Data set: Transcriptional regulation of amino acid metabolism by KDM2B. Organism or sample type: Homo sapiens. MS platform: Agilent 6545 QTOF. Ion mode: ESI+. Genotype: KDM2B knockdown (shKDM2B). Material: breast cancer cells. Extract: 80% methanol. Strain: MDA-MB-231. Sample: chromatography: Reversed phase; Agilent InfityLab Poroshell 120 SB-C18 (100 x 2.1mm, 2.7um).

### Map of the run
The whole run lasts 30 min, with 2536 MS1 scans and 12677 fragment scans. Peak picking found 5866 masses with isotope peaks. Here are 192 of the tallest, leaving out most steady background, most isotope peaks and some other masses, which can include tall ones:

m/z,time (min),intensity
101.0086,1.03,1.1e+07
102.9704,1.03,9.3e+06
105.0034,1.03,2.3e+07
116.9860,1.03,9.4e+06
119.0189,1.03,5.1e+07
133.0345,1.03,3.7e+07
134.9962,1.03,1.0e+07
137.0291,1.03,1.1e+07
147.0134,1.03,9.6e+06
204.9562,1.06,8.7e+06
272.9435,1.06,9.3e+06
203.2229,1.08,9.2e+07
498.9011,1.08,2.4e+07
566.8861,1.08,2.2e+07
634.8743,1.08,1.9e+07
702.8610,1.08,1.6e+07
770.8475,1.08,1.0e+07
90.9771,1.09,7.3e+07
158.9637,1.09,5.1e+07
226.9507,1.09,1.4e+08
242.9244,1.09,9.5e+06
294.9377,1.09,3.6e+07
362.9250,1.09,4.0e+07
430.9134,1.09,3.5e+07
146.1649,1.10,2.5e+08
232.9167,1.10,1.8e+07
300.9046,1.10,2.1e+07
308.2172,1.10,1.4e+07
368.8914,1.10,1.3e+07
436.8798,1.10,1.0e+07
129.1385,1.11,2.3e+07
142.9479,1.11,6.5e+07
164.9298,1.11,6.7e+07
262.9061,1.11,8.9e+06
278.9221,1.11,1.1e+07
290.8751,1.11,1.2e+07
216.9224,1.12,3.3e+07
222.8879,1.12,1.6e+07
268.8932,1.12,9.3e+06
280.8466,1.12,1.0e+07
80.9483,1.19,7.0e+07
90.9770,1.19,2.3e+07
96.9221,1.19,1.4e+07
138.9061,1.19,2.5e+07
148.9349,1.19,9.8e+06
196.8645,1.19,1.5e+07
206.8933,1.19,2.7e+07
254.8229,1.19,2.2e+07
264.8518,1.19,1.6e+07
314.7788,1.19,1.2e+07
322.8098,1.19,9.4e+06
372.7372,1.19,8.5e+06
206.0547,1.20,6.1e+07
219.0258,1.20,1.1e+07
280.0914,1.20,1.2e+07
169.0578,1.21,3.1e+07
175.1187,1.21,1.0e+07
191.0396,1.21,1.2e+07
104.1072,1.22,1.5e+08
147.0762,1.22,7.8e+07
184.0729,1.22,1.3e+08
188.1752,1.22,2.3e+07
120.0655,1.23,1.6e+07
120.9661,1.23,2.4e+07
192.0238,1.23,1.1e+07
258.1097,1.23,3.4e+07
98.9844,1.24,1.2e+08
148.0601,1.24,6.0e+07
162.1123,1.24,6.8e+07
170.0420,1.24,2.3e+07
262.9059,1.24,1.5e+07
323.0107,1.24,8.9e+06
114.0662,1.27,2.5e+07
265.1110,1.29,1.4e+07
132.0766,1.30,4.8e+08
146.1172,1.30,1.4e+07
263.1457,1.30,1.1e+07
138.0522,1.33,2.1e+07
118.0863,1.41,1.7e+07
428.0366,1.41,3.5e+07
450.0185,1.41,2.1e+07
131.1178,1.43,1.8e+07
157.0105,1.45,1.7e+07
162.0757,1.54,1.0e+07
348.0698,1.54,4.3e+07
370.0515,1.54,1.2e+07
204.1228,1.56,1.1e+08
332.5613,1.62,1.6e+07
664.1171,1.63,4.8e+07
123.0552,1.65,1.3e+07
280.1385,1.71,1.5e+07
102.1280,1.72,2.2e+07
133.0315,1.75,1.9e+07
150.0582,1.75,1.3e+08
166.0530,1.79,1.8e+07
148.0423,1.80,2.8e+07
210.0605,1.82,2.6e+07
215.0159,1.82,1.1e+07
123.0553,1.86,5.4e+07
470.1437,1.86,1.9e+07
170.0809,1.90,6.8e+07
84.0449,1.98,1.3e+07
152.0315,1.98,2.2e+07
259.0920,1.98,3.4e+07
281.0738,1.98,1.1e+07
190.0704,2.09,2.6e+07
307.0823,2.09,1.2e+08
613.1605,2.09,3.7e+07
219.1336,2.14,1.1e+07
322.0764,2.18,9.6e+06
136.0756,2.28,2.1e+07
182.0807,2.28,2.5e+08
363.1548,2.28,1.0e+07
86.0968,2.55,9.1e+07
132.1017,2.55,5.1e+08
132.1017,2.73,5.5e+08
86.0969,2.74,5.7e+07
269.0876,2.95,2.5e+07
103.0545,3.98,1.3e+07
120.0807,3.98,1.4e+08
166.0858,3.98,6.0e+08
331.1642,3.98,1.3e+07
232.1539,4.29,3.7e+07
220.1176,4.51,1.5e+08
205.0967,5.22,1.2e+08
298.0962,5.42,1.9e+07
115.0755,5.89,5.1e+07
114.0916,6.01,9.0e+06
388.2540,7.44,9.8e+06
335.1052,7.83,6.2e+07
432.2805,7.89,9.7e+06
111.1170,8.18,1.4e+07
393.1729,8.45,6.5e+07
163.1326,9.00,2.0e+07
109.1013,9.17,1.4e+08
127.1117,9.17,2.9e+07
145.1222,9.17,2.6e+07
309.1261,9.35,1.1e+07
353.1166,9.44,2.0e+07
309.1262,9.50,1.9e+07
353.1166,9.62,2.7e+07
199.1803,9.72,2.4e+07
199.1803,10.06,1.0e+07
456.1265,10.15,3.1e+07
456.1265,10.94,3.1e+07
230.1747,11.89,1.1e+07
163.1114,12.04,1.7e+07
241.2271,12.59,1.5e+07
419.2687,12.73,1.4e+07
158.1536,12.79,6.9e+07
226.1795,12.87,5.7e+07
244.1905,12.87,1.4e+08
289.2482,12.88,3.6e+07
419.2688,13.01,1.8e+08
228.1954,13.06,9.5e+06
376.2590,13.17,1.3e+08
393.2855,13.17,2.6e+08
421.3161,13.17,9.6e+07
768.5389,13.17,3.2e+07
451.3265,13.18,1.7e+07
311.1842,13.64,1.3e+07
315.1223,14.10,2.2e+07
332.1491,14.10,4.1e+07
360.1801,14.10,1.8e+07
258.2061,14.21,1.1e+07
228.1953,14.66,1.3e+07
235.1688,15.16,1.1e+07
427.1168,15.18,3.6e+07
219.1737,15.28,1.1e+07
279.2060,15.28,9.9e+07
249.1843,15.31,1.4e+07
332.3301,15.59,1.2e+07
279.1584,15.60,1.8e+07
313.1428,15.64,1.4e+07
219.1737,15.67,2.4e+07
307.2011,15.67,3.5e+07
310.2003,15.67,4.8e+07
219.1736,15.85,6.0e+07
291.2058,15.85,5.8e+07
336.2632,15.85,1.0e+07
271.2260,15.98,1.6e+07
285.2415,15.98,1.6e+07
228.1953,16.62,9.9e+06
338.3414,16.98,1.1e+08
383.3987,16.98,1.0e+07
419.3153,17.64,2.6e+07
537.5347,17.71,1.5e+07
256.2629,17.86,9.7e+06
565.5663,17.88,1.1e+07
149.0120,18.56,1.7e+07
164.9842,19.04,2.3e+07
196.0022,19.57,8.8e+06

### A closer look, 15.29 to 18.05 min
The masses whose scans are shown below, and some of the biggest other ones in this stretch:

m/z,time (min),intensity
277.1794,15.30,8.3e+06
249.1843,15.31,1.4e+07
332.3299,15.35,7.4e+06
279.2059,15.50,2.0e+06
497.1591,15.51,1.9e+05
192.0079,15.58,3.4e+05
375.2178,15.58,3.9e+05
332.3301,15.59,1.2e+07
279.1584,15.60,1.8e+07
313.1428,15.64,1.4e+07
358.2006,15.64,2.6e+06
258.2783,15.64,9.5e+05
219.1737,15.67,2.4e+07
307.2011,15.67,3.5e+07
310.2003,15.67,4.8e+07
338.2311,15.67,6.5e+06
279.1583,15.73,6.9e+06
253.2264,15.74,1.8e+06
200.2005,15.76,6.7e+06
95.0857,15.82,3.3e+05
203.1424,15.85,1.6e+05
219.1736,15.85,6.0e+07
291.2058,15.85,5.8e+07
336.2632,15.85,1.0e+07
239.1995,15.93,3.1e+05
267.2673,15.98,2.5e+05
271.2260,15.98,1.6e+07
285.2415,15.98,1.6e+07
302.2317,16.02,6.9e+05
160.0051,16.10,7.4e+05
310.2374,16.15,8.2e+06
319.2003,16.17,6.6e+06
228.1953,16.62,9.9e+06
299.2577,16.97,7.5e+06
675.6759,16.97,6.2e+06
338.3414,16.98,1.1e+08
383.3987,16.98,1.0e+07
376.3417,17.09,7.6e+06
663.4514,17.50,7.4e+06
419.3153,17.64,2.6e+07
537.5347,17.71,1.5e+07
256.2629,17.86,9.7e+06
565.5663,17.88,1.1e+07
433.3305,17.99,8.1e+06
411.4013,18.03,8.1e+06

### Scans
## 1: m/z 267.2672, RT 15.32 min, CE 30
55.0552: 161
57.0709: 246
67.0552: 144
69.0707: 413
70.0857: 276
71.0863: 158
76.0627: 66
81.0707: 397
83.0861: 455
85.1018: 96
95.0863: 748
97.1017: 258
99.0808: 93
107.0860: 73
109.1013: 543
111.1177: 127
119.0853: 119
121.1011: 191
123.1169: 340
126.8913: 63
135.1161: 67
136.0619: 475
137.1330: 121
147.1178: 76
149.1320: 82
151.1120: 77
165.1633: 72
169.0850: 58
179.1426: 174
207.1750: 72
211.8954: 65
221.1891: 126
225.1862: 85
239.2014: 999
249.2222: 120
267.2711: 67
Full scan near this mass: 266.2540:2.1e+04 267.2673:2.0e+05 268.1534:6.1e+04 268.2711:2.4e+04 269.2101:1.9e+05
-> Ion C18H35O+, likely [M+H]+ of C18H34O; structure open. Estimated probability 0.86.
Peak assignments: 267.2711: precursor; 137.1330: C10H17+; 123.1169: C9H15+; 121.1011: C9H13+; 111.1177: C8H15+; 109.1013: C8H13+; 107.0860: C8H11+; 99.0808: C6H11O+; 97.1017: C7H13+; 95.0863: C7H11+; 85.1018: C6H13+; 83.0861: C6H11+; 81.0707: C6H9+; 71.0863: C5H11+; 69.0707: C5H9+; 67.0552: C5H7+; 57.0709: C4H9+; 55.0552: C4H7+

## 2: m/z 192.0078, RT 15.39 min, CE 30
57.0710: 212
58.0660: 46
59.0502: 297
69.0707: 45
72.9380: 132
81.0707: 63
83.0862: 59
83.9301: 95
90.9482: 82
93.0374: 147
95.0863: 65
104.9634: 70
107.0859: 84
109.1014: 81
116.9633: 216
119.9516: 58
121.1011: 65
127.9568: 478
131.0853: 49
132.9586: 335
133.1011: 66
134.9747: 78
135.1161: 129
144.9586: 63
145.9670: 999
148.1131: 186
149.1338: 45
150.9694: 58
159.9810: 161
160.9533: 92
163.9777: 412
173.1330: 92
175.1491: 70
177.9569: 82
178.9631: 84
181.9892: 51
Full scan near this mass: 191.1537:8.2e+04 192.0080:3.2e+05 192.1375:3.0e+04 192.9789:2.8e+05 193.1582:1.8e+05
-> Likely inorganic or metal-containing ion. Estimated probability 0.80.

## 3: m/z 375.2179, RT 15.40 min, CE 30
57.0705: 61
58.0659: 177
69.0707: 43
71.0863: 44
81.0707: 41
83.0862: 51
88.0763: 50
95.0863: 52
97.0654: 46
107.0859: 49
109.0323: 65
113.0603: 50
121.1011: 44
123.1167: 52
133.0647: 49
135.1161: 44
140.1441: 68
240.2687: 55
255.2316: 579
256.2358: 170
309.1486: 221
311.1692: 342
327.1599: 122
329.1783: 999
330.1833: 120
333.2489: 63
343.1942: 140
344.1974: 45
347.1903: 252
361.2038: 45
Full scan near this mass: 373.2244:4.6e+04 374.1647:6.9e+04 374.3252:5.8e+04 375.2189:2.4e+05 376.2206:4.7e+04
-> Precursor loses CH4O to 343.1942, C2H6O to 329.1783. Fragments with one fitting formula: 140.1441 C9H18N+, 95.0863 C7H11+, 83.0862 C6H11+, 58.0659 C3H8N+, 57.0705 C4H9+. No confident formula. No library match.

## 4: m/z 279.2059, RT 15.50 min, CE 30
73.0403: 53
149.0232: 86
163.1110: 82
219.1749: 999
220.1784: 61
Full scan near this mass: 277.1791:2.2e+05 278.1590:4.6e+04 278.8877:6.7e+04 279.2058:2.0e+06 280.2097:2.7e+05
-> Ion C16H27N2O2+, likely [M+H]+ of C16H26N2O2; structure open. Estimated probability 0.97. Class: Benzene and substituted derivatives.
Peak assignments: 219.1749: C15H23O+; 73.0403: C2H5N2O+

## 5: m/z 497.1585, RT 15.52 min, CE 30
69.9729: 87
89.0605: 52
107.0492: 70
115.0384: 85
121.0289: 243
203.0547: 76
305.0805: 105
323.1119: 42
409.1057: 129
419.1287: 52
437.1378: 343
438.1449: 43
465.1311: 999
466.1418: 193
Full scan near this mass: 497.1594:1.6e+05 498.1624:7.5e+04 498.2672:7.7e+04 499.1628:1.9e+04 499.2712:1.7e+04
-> Fragments with one fitting formula: 107.0492 C7H7O+, 89.0605 C4H9O2+. No confident formula. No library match.

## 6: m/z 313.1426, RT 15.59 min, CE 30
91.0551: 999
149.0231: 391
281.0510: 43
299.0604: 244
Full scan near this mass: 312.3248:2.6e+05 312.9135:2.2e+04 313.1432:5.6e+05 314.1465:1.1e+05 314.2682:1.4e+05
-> Benzyl butyl phthalate, CCCCOC(=O)c1ccccc1C(=O)OCc1ccccc1 or a close isomer (C19H20O4, [M+H]+). Estimated probability 0.91. Class: Benzene and substituted derivatives.
Peak assignments: 149.0231: C8H5O3+; 91.0551: C7H7+

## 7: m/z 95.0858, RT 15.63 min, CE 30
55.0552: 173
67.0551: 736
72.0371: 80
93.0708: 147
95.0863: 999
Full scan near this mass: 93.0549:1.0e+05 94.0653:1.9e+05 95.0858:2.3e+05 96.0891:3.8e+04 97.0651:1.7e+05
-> Ion formula C7H11+; adduct and structure open. Estimated probability 0.99.
Peak assignments: 95.0863: precursor; 67.0551: C5H7+; 55.0552: C4H7+

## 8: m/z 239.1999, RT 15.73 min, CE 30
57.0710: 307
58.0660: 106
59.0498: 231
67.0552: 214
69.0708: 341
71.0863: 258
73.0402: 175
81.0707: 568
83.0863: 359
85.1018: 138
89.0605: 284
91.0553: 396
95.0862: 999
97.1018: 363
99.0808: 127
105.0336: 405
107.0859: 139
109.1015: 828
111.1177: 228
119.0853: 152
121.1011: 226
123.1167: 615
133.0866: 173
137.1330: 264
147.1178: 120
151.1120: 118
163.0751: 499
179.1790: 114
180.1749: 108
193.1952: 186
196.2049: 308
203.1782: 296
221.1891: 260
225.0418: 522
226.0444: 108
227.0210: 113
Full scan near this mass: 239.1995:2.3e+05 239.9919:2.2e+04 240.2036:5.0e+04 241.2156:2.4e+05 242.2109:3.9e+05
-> Ion C15H27O2+, likely [M+H]+ of C15H26O2; structure open. Estimated probability 0.90.
Peak assignments: 193.1952: C14H25+; 151.1120: C10H15O+; 137.1330: C10H17+; 123.1167: C9H15+; 121.1011: C9H13+; 119.0853: C9H11+; 111.1177: C8H15+; 109.1015: C8H13+; 107.0859: C8H11+; 99.0808: C6H11O+; 97.1018: C7H13+; 95.0862: C7H11+; 91.0553: C7H7+; 85.1018: C6H13+; 83.0863: C6H11+; 81.0707: C6H9+; 71.0863: C5H11+; 69.0708: C5H9+; 67.0552: C5H7+; 59.0498: C3H7O+; 57.0710: C4H9+

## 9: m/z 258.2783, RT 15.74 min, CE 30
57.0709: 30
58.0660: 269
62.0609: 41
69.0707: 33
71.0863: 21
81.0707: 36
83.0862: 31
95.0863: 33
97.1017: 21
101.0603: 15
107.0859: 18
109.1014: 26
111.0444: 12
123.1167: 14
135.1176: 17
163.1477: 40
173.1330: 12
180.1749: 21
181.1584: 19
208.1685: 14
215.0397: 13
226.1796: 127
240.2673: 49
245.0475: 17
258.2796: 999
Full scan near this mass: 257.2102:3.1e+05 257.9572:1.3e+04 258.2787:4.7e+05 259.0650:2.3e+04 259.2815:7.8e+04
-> Ion formula C16H36NO+; adduct and structure open. Estimated probability 0.93.
Peak assignments: 258.2796: precursor; 123.1167: C9H15+; 109.1014: C8H13+; 97.1017: C7H13+; 95.0863: C7H11+; 83.0862: C6H11+; 81.0707: C6H9+; 71.0863: C5H11+; 69.0707: C5H9+; 62.0609: C2H8NO+; 58.0660: C3H8N+; 57.0709: C4H9+

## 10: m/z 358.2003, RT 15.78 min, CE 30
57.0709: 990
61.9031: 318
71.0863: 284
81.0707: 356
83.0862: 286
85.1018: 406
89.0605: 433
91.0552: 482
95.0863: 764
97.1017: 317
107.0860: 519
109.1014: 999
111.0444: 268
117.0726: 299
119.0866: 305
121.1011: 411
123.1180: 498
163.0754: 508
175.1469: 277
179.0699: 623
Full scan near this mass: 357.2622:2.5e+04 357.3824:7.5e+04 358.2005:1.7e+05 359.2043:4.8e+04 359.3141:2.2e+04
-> Ion C21H28NO4+, likely [M+NH4]+ of C21H24O4; structure open. Estimated probability 0.91.
Peak assignments: 163.0754: C10H11O2+; 123.1180: C9H15+; 121.1011: C9H13+; 119.0866: C9H11+; 111.0444: C6H7O2+; 109.1014: C8H13+; 107.0860: C8H11+; 97.1017: C7H13+; 95.0863: C7H11+; 91.0552: C7H7+; 85.1018: C6H13+; 83.0862: C6H11+; 81.0707: C6H9+; 71.0863: C5H11+; 57.0709: C4H9+

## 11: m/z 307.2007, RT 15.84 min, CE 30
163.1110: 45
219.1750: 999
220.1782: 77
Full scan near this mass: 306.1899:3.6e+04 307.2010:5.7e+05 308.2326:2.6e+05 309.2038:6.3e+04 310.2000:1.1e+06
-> Tentative composition C17H27N2O3+. This ion alone may not settle the call. Estimated probability 0.73.
Peak assignments: 219.1750: C15H23O+

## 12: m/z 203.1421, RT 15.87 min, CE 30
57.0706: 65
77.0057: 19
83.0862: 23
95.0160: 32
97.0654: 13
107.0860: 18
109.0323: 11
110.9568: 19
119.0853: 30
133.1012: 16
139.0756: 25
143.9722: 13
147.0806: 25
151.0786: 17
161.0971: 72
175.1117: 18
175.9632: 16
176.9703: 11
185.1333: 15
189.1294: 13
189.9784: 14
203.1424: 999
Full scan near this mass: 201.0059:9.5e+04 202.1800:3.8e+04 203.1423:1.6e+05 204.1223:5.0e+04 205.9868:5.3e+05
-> Tentative composition C14H19O+. May be an in-source fragment. Estimated probability 0.81.
Peak assignments: 203.1424: precursor; 185.1333: C14H17+; 175.1117: C12H15O+; 161.0971: C11H13O+; 147.0806: C10H11O+; 133.1012: C10H13+; 119.0853: C9H11+; 107.0860: C8H11+; 97.0654: C6H9O+; 83.0862: C6H11+; 57.0706: C4H9+

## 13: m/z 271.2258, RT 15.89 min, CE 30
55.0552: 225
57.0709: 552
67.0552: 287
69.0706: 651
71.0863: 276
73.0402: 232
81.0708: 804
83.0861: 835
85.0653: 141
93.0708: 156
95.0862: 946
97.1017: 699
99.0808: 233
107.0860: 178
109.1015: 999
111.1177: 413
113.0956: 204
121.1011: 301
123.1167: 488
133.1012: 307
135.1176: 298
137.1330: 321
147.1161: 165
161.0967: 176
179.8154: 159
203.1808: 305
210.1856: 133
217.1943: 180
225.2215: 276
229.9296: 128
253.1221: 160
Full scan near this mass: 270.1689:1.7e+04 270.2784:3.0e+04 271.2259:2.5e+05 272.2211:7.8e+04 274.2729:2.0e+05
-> Level 3: related to the [M+H-H2O]+ ion of 9,10-Dihydroxystearic acid, CCCCCCCCC(O)C(O)CCCCCCCC(=O)O, with -C2H4 (-28.0313 Da). 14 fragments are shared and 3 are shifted. That gives C16H31O3+. Treat the relationship as a lead only.
Peak assignments: 225.2215: C15H29O+; 133.1012: C10H13+; 123.1167: C9H15+; 113.0956: C7H13O+; 111.1177: C8H15+; 109.1015: C8H13+; 97.1017: C7H13+; 95.0862: C7H11+; 83.0861: C6H11+; 81.0708: C6H9+; 71.0863: C5H11+; 69.0706: C5H9+; 67.0552: C5H7+; 57.0709: C4H9+; 55.0552: C4H7+

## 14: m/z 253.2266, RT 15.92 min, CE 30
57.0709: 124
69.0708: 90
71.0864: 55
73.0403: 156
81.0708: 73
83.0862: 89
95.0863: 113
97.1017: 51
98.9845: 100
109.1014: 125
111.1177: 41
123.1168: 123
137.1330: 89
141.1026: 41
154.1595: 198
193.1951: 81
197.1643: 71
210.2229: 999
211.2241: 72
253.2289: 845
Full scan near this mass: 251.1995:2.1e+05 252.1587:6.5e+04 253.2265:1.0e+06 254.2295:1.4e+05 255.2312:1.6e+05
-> Tentative composition C15H29N2O+. This ion alone may not settle the call. Estimated probability 0.89.
Peak assignments: 253.2289: precursor; 210.2229: C14H28N+; 193.1951: C14H25+; 154.1595: C10H20N+; 141.1026: C7H13N2O+; 137.1330: C10H17+; 123.1168: C9H15+; 111.1177: C8H15+; 109.1014: C8H13+; 97.1017: C7H13+; 95.0863: C7H11+; 83.0862: C6H11+; 81.0708: C6H9+; 73.0403: C2H5N2O+; 71.0864: C5H11+; 69.0708: C5H9+; 57.0709: C4H9+

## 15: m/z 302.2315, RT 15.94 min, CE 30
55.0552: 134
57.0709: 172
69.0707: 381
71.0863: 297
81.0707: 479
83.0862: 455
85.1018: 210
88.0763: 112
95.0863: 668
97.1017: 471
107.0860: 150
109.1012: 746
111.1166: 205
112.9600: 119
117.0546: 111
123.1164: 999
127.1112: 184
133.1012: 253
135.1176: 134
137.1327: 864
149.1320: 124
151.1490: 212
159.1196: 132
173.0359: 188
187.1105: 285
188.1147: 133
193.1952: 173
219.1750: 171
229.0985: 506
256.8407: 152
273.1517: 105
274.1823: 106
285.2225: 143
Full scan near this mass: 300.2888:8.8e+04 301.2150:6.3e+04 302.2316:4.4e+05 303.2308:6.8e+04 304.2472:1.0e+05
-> Ion C16H32NO4+, likely [M+NH4]+ of C16H28O4; structure open. Estimated probability 0.92.
Peak assignments: 219.1750: C15H23O+; 193.1952: C14H25+; 151.1490: C11H19+; 149.1320: C11H17+; 137.1327: C10H17+; 135.1176: C10H15+; 133.1012: C10H13+; 127.1112: C8H15O+; 123.1164: C9H15+; 117.0546: C5H9O3+; 111.1166: C8H15+; 109.1012: C8H13+; 107.0860: C8H11+; 97.1017: C7H13+; 95.0863: C7H11+; 85.1018: C6H13+; 83.0862: C6H11+; 81.0707: C6H9+; 71.0863: C5H11+; 69.0707: C5H9+; 57.0709: C4H9+; 55.0552: C4H7+

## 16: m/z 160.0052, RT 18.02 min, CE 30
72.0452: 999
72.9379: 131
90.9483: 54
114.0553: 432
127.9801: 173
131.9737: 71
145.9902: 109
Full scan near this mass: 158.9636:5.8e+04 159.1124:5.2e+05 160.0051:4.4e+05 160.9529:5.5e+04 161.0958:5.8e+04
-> Likely inorganic or metal-containing ion. Estimated probability 0.80.

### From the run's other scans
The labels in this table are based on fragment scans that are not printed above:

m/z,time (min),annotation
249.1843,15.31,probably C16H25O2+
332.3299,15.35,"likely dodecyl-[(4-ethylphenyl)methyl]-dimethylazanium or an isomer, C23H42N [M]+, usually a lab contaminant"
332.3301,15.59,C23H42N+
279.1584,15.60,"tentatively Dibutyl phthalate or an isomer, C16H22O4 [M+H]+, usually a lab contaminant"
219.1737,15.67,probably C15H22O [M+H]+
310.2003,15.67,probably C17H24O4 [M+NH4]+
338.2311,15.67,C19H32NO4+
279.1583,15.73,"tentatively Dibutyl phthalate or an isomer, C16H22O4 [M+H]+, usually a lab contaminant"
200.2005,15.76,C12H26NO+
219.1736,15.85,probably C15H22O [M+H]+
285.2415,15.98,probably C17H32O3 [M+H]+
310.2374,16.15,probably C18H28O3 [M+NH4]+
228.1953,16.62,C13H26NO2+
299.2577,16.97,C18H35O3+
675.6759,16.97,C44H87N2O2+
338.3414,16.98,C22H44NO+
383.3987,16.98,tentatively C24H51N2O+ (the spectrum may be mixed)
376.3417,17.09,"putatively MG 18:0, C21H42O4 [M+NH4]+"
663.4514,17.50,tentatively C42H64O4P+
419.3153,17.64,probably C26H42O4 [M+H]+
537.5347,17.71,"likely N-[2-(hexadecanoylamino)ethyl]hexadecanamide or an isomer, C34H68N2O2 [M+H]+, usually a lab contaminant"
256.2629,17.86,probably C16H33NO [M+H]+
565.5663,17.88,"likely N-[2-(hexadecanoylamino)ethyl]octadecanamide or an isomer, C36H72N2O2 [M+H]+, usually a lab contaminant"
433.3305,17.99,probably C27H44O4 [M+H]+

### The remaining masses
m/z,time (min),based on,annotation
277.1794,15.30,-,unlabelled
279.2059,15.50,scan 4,probably C16H26N2O2 [M+H]+
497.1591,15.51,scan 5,unlabelled
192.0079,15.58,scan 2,probably an inorganic or metal-containing ion
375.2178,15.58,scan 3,unlabelled
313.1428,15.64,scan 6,"Benzyl butyl phthalate or an isomer, C19H20O4 [M+H]+, usually a lab contaminant"
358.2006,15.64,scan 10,probably C21H24O4 [M+NH4]+
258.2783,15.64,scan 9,C16H36NO+
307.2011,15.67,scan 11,tentatively C17H27N2O3+
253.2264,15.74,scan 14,tentatively C15H29N2O+
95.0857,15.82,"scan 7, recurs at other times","C7H11+ (perhaps background, or a peak's tail)"
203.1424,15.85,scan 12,tentatively C14H19O+
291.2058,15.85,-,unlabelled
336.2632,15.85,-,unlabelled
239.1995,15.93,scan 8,probably C15H26O2 [M+H]+
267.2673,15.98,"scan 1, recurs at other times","probably C18H34O [M+H]+ (perhaps background, or a peak's tail)"
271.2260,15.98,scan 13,C16H31O3+
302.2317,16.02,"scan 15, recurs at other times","probably C16H28O4 [M+NH4]+ (perhaps background, or a peak's tail)"
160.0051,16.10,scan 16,probably an inorganic or metal-containing ion
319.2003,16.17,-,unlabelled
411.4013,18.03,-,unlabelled